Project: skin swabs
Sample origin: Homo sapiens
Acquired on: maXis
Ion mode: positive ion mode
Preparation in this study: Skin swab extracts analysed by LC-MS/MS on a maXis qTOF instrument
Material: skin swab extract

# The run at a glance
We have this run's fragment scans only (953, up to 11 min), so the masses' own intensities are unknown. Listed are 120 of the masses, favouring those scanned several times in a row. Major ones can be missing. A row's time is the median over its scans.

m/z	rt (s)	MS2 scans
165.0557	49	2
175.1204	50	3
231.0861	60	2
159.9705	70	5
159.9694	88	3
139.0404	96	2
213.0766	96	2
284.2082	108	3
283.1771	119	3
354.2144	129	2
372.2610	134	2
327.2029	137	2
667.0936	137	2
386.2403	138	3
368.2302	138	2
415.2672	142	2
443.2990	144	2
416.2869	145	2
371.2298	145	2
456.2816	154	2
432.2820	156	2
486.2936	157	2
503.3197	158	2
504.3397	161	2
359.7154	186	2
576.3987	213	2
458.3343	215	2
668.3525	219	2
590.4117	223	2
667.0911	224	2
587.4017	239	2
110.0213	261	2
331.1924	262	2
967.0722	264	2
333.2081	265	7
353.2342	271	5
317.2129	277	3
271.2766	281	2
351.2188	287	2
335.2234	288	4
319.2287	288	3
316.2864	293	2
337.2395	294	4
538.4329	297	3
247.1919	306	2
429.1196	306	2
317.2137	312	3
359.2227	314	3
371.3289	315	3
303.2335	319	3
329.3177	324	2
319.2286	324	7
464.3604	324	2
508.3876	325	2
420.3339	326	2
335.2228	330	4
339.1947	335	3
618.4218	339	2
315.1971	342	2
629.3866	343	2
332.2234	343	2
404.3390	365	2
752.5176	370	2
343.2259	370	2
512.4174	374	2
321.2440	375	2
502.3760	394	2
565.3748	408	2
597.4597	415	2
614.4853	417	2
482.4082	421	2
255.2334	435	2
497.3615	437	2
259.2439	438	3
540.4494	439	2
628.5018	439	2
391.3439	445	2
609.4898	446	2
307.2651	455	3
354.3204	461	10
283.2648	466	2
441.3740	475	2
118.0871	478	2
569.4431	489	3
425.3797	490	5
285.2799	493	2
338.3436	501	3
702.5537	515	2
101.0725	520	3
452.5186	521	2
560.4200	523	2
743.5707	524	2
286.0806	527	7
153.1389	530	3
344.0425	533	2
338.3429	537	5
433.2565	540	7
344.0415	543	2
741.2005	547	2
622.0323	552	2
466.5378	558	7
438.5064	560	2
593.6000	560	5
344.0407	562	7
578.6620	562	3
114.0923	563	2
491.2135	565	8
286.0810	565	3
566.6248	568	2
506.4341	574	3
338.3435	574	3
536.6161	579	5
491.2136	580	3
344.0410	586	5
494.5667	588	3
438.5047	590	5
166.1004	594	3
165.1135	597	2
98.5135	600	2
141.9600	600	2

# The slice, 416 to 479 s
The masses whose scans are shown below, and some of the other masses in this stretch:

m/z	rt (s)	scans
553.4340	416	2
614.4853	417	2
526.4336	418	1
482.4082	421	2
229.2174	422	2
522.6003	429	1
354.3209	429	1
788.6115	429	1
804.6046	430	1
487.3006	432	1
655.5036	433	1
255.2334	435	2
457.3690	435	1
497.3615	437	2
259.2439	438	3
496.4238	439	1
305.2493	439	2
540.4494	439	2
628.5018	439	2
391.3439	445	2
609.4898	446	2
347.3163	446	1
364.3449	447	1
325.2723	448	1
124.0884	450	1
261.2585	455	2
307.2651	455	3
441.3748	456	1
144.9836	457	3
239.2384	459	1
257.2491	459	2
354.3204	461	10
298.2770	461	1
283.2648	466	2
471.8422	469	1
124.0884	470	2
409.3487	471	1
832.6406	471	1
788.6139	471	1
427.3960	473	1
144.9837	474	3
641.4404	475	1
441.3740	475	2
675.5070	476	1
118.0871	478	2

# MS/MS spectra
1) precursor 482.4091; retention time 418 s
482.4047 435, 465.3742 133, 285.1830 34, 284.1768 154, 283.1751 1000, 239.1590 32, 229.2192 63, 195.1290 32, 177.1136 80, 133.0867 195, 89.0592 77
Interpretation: Likely formula C25H52O7 ([M+NH4]+, ion C25H56NO7+). Estimated probability 0.94. Likely class: Organooxygen compounds.
Fragment ions:
- 283.1751 C12H27O7+
- 465.3742 C25H53O7+ (NH3 lost)
- 482.4047 precursor

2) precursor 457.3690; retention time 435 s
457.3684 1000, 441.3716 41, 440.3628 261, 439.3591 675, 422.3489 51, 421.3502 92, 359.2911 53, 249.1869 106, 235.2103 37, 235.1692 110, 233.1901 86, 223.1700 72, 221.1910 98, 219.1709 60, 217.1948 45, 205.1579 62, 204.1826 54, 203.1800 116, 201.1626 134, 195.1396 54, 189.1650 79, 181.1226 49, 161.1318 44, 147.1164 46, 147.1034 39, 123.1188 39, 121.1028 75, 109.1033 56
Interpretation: The ion is C30H49O3+. Estimated probability 1.00.
Fragment ions:
- 121.1028 C9H13+
- 147.1164 C11H15+
- 161.1318 C12H17+
- 181.1226 C11H17O2+
- 189.1650 C14H21+
- 195.1396 C12H19O2+
- 201.1626 C15H21+
- 203.1800 C15H23+
- 205.1579 C14H21O+
- 217.1948 C16H25+
- 221.1910 C15H25O+
- 223.1700 C14H23O2+
- 233.1901 C16H25O+
- 235.1692 C15H23O2+
- 249.1869 C16H25O2+
- 359.2911 C24H39O2+ (C6H10O lost)
- 421.3502 C30H45O+ (2 H2O lost)
- 439.3591 C30H47O2+ (H2O lost)
- 457.3684 precursor

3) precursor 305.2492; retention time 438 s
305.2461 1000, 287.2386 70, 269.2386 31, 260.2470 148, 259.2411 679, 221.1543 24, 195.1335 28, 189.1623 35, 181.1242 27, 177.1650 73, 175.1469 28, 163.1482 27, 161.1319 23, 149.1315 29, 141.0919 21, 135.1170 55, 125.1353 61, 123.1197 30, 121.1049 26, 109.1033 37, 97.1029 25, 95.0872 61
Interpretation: The ion is C20H33O2+. Estimated probability 1.00.
Fragment ions:
- 95.0872 C7H11+
- 135.1170 C10H15+
- 149.1315 C11H17+
- 163.1482 C12H19+
- 175.1469 C13H19+
- 177.1650 C13H21+
- 181.1242 C11H17O2+
- 189.1623 C14H21+
- 259.2411 C19H31+ (CH2O2 lost)
- 287.2386 C20H31O+ (H2O lost)
- 305.2461 precursor

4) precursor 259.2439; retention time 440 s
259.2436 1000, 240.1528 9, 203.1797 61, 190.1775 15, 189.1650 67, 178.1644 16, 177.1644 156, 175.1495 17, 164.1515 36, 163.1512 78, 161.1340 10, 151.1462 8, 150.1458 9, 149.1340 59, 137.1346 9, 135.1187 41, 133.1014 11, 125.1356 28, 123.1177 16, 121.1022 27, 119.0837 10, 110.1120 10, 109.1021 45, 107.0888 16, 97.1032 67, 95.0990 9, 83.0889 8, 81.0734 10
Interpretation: The ion is C19H31+. Estimated probability 0.99.
Fragment ions:
- 109.1021 C8H13+
- 119.0837 C9H11+
- 121.1022 C9H13+
- 123.1177 C9H15+
- 133.1014 C10H13+
- 149.1340 C11H17+
- 151.1462 C11H19+
- 161.1340 C12H17+ (C7H14 lost)
- 175.1495 C13H19+ (C6H12 lost)
- 177.1644 C13H21+ (C6H10 lost)
- 189.1650 C14H21+ (C5H10 lost)
- 203.1797 C15H23+ (C4H8 lost)
- 259.2436 precursor

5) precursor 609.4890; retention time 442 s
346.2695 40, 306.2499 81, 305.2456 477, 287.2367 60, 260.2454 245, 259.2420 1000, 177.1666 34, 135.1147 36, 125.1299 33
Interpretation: The ion is C40H65O4+. Estimated probability 0.95.
Fragment ions:
- 259.2420 C19H31+
- 287.2367 C20H31O+
- 305.2456 C20H33O2+

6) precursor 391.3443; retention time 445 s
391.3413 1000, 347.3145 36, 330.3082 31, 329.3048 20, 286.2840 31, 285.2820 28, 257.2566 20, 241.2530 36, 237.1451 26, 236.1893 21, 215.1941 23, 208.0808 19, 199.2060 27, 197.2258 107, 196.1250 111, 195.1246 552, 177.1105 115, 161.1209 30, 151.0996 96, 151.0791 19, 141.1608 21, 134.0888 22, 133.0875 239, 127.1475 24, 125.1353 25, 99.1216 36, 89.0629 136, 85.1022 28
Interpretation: Likely formula C22H46O5 ([M+H]+, ion C22H47O5+). Estimated probability 0.95.
Fragment ions:
- 85.1022 C6H13+
- 127.1475 C9H19+
- 195.1246 C8H19O5+
- 197.2258 C14H29+
- 199.2060 C13H27O+
- 241.2530 C16H33O+
- 347.3145 C20H43O4+ (C2H4O lost)
- 391.3413 precursor
Possible structures for C22H46O5 [M+H]+ (probability):
- 2-[2-[2-(2-tetradecoxyethoxy)ethoxy]ethoxy]ethanol, CCCCCCCCCCCCCCOCCOCCOCCOCCO 0.48
- not listed 0.52

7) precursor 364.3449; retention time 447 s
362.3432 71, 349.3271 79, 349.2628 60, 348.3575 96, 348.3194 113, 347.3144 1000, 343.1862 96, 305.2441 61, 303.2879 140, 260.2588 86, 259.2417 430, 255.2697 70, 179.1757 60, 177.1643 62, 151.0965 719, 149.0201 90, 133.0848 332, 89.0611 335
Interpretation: Likely formula C20H42O4 ([M+NH4]+, ion C20H46NO4+). Estimated probability 0.93. Likely class: Organooxygen compounds.
Fragment ions:
- 151.0965 C6H15O4+
- 177.1643 C13H21+
- 255.2697 C17H35O+
- 260.2588 C15H34NO2+
- 303.2879 C18H39O3+ (C2H7NO lost)
- 347.3144 C20H43O4+ (NH3 lost)
Possible structures for C20H42O4 [M+NH4]+ (probability):
- 2-[2-(2-tetradecoxyethoxy)ethoxy]ethanol, CCCCCCCCCCCCCCOCCOCCOCCO 0.47
- not listed 0.53

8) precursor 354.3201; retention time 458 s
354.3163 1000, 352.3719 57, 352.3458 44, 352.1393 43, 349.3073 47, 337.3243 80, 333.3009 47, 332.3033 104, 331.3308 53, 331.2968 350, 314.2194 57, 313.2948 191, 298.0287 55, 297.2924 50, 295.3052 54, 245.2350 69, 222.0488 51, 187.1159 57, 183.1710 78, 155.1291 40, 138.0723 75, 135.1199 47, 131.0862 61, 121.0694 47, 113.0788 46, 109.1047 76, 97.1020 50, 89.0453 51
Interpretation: By mass alone: 97.1020 C7H13+.

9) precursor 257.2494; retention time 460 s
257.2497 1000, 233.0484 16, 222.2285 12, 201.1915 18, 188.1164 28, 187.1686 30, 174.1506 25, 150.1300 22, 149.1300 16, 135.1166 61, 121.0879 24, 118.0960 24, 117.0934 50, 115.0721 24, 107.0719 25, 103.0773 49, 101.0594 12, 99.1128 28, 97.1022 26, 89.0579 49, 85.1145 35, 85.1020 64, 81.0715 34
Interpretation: Likely formula C16H32O2 ([M+H]+, ion C16H33O2+).

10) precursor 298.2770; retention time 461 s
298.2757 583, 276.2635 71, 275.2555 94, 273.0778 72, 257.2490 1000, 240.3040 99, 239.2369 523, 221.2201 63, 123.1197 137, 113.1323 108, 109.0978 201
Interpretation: Best ion formula, uncertain: C18H36NO2+. This scan alone may not settle the call. Estimated probability 0.87.
Fragment ions:
- 113.1323 C8H17+
- 239.2369 C16H31O+ (C2H5NO lost)
- 257.2490 C16H33O2+ (C2H3N lost)
- 298.2757 precursor

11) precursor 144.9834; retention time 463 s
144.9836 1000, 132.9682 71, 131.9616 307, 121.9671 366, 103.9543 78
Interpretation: Best ion formula, uncertain: C5H2N2NaS+. This scan alone may not settle the call.

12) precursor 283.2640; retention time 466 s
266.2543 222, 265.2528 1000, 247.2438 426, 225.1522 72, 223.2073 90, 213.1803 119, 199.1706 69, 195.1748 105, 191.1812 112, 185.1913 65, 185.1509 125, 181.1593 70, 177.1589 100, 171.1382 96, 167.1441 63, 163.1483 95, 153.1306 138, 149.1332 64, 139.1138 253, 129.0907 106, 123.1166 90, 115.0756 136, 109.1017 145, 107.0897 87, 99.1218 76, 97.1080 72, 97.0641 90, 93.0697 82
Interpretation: The ion is C18H35O2+. Estimated probability 0.99.
Fragment ions:
- 93.0697 C7H9+
- 97.0641 C6H9O+
- 109.1017 C8H13+
- 115.0756 C6H11O2+
- 123.1166 C9H15+
- 129.0907 C7H13O2+
- 149.1332 C11H17+
- 167.1441 C11H19O+
- 171.1382 C10H19O2+
- 181.1593 C12H21O+
- 185.1913 C12H25O+ (C6H10O lost)
- 195.1748 C13H23O+ (C5H12O lost)
- 199.1706 C12H23O2+ (C6H12 lost)
- 223.2073 C15H27O+ (C3H8O lost)
- 247.2438 C18H31+ (2 H2O lost)
- 265.2528 C18H33O+ (H2O lost)

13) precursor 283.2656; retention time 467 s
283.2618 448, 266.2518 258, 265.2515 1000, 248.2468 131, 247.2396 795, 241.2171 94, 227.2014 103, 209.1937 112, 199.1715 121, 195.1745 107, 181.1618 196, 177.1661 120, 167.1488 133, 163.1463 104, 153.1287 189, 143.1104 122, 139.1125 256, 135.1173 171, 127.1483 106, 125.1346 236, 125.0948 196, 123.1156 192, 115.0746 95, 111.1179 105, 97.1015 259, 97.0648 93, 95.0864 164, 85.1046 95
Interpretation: The ion is C18H35O2+. Estimated probability 0.94.
Fragment ions:
- 95.0864 C7H11+
- 97.0648 C6H9O+
- 97.1015 C7H13+
- 111.1179 C8H15+
- 115.0746 C6H11O2+
- 123.1156 C9H15+
- 125.0948 C8H13O+
- 127.1483 C9H19+
- 135.1173 C10H15+
- 139.1125 C9H15O+
- 153.1287 C10H17O+
- 195.1745 C13H23O+ (C5H12O lost)
- 227.2014 C14H27O2+ (C4H8 lost)
- 241.2171 C15H29O2+ (C3H6 lost)
- 247.2396 C18H31+ (2 H2O lost)
- 265.2515 C18H33O+ (H2O lost)
- 283.2618 precursor

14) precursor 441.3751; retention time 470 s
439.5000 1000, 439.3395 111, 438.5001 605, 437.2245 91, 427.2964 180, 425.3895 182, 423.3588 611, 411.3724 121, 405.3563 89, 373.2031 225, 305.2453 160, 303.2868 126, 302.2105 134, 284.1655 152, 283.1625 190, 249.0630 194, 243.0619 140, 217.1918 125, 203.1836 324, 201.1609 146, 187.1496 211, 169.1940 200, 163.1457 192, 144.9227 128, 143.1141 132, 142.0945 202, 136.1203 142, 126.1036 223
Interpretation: Best ion formula, uncertain: C30H49O2+. Some main peaks are unassigned, so the spectrum may be mixed.

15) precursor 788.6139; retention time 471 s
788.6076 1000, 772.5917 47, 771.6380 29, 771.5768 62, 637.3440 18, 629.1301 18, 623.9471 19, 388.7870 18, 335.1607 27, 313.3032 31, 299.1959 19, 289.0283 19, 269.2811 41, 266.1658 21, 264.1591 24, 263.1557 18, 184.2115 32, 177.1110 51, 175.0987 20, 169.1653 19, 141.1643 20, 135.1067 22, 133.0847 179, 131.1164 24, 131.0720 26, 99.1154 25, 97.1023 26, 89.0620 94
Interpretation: Best ion formula, uncertain: C40H86NO13+. Estimated probability 0.57.
Fragment ions:
- 97.1023 C7H13+
- 99.1154 C7H15+
- 133.0847 C6H13O3+
- 141.1643 C10H21+
- 177.1110 C8H17O4+
- 264.1591 C15H22NO3+
- 269.2811 C18H37O+
- 771.5768 C40H83O13+ (NH3 lost)
- 788.6076 precursor
Possible structures for C40H82O13 [M+NH4]+ (probability):
- CCCCCCCCCCCCCCCCOCCOCCOCCOCCOCCOCCOCCOCCOCCOCCOCCOCCO 0.33
- not listed 0.67

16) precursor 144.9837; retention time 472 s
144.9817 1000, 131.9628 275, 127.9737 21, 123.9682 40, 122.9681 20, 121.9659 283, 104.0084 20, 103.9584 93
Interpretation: Reads as chromium adduct ion (CrC2H7NO3+). Estimated probability 0.86.

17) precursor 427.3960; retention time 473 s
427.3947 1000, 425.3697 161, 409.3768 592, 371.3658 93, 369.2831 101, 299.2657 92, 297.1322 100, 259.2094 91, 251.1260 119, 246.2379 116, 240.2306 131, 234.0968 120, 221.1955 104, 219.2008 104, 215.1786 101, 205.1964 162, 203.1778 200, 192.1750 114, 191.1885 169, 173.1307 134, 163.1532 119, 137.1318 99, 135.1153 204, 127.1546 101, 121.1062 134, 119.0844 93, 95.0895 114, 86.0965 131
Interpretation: By mass alone: 163.1532 C6H19N4O+, 86.0965 C5H12N+. Possible markers: 86.0965 (leucine or isoleucine immonium).

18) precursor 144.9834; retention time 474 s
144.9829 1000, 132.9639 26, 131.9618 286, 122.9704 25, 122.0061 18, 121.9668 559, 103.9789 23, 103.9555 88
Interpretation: Best ion formula, uncertain: C5H2N2NaS+. This scan alone may not settle the call.

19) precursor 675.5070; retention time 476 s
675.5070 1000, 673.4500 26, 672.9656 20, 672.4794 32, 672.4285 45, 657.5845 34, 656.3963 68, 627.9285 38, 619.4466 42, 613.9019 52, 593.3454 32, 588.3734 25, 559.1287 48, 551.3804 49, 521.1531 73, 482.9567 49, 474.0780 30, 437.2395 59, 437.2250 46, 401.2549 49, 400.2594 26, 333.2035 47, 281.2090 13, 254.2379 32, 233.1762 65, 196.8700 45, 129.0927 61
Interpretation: Neutral losses: C4H8 to 619.4466. By mass alone: 129.0927 C7H13O2+.

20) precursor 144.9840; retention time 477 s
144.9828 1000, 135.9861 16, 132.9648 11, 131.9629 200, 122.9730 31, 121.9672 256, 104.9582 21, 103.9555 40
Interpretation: Reads as chromium adduct ion (CrC2H7NO3+). Estimated probability 0.86.

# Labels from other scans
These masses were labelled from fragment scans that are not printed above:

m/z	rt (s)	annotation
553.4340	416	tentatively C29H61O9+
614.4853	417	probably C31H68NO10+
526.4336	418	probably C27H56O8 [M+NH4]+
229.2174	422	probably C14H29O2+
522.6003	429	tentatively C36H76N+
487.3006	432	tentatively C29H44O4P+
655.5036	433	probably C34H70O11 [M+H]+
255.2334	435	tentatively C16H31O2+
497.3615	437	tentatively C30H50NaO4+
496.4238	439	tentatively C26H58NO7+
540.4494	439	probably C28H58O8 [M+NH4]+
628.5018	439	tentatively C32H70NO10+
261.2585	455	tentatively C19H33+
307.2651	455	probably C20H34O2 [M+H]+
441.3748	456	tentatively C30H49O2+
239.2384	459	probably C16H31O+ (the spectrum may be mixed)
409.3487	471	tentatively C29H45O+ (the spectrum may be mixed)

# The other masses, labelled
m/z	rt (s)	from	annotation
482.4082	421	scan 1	probably C25H52O7 [M+NH4]+
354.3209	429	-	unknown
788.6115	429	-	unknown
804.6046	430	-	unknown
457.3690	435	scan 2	C30H49O3+
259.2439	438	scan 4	C19H31+
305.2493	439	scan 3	C20H33O2+
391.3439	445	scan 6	probably C22H46O5 [M+H]+
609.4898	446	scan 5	C40H65O4+
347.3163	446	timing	probably [M+H]+ of the molecule that gives 364.3449 (C20H42O4)
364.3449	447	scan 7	probably C20H42O4 [M+NH4]+
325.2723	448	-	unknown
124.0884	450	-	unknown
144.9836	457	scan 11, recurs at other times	tentatively C5H2N2NaS+ (perhaps background, or a peak's tail)
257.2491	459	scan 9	probably C16H32O2 [M+H]+
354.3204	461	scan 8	unknown
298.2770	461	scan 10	tentatively C18H36NO2+
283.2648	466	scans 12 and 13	C18H35O2+
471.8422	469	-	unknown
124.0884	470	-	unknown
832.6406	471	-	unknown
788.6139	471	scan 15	tentatively C40H86NO13+
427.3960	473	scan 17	unknown
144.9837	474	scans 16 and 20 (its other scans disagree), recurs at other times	probably a chromium adduct ion (perhaps background, or a peak's tail)
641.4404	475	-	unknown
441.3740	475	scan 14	tentatively C30H49O2+ (the spectrum may be mixed)
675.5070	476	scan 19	unknown
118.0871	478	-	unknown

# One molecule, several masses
- At 447 s, 2 masses probably come from one molecule, C20H42O4: 364.3449 [M+NH4]+ and 347.3163 [M+H]+.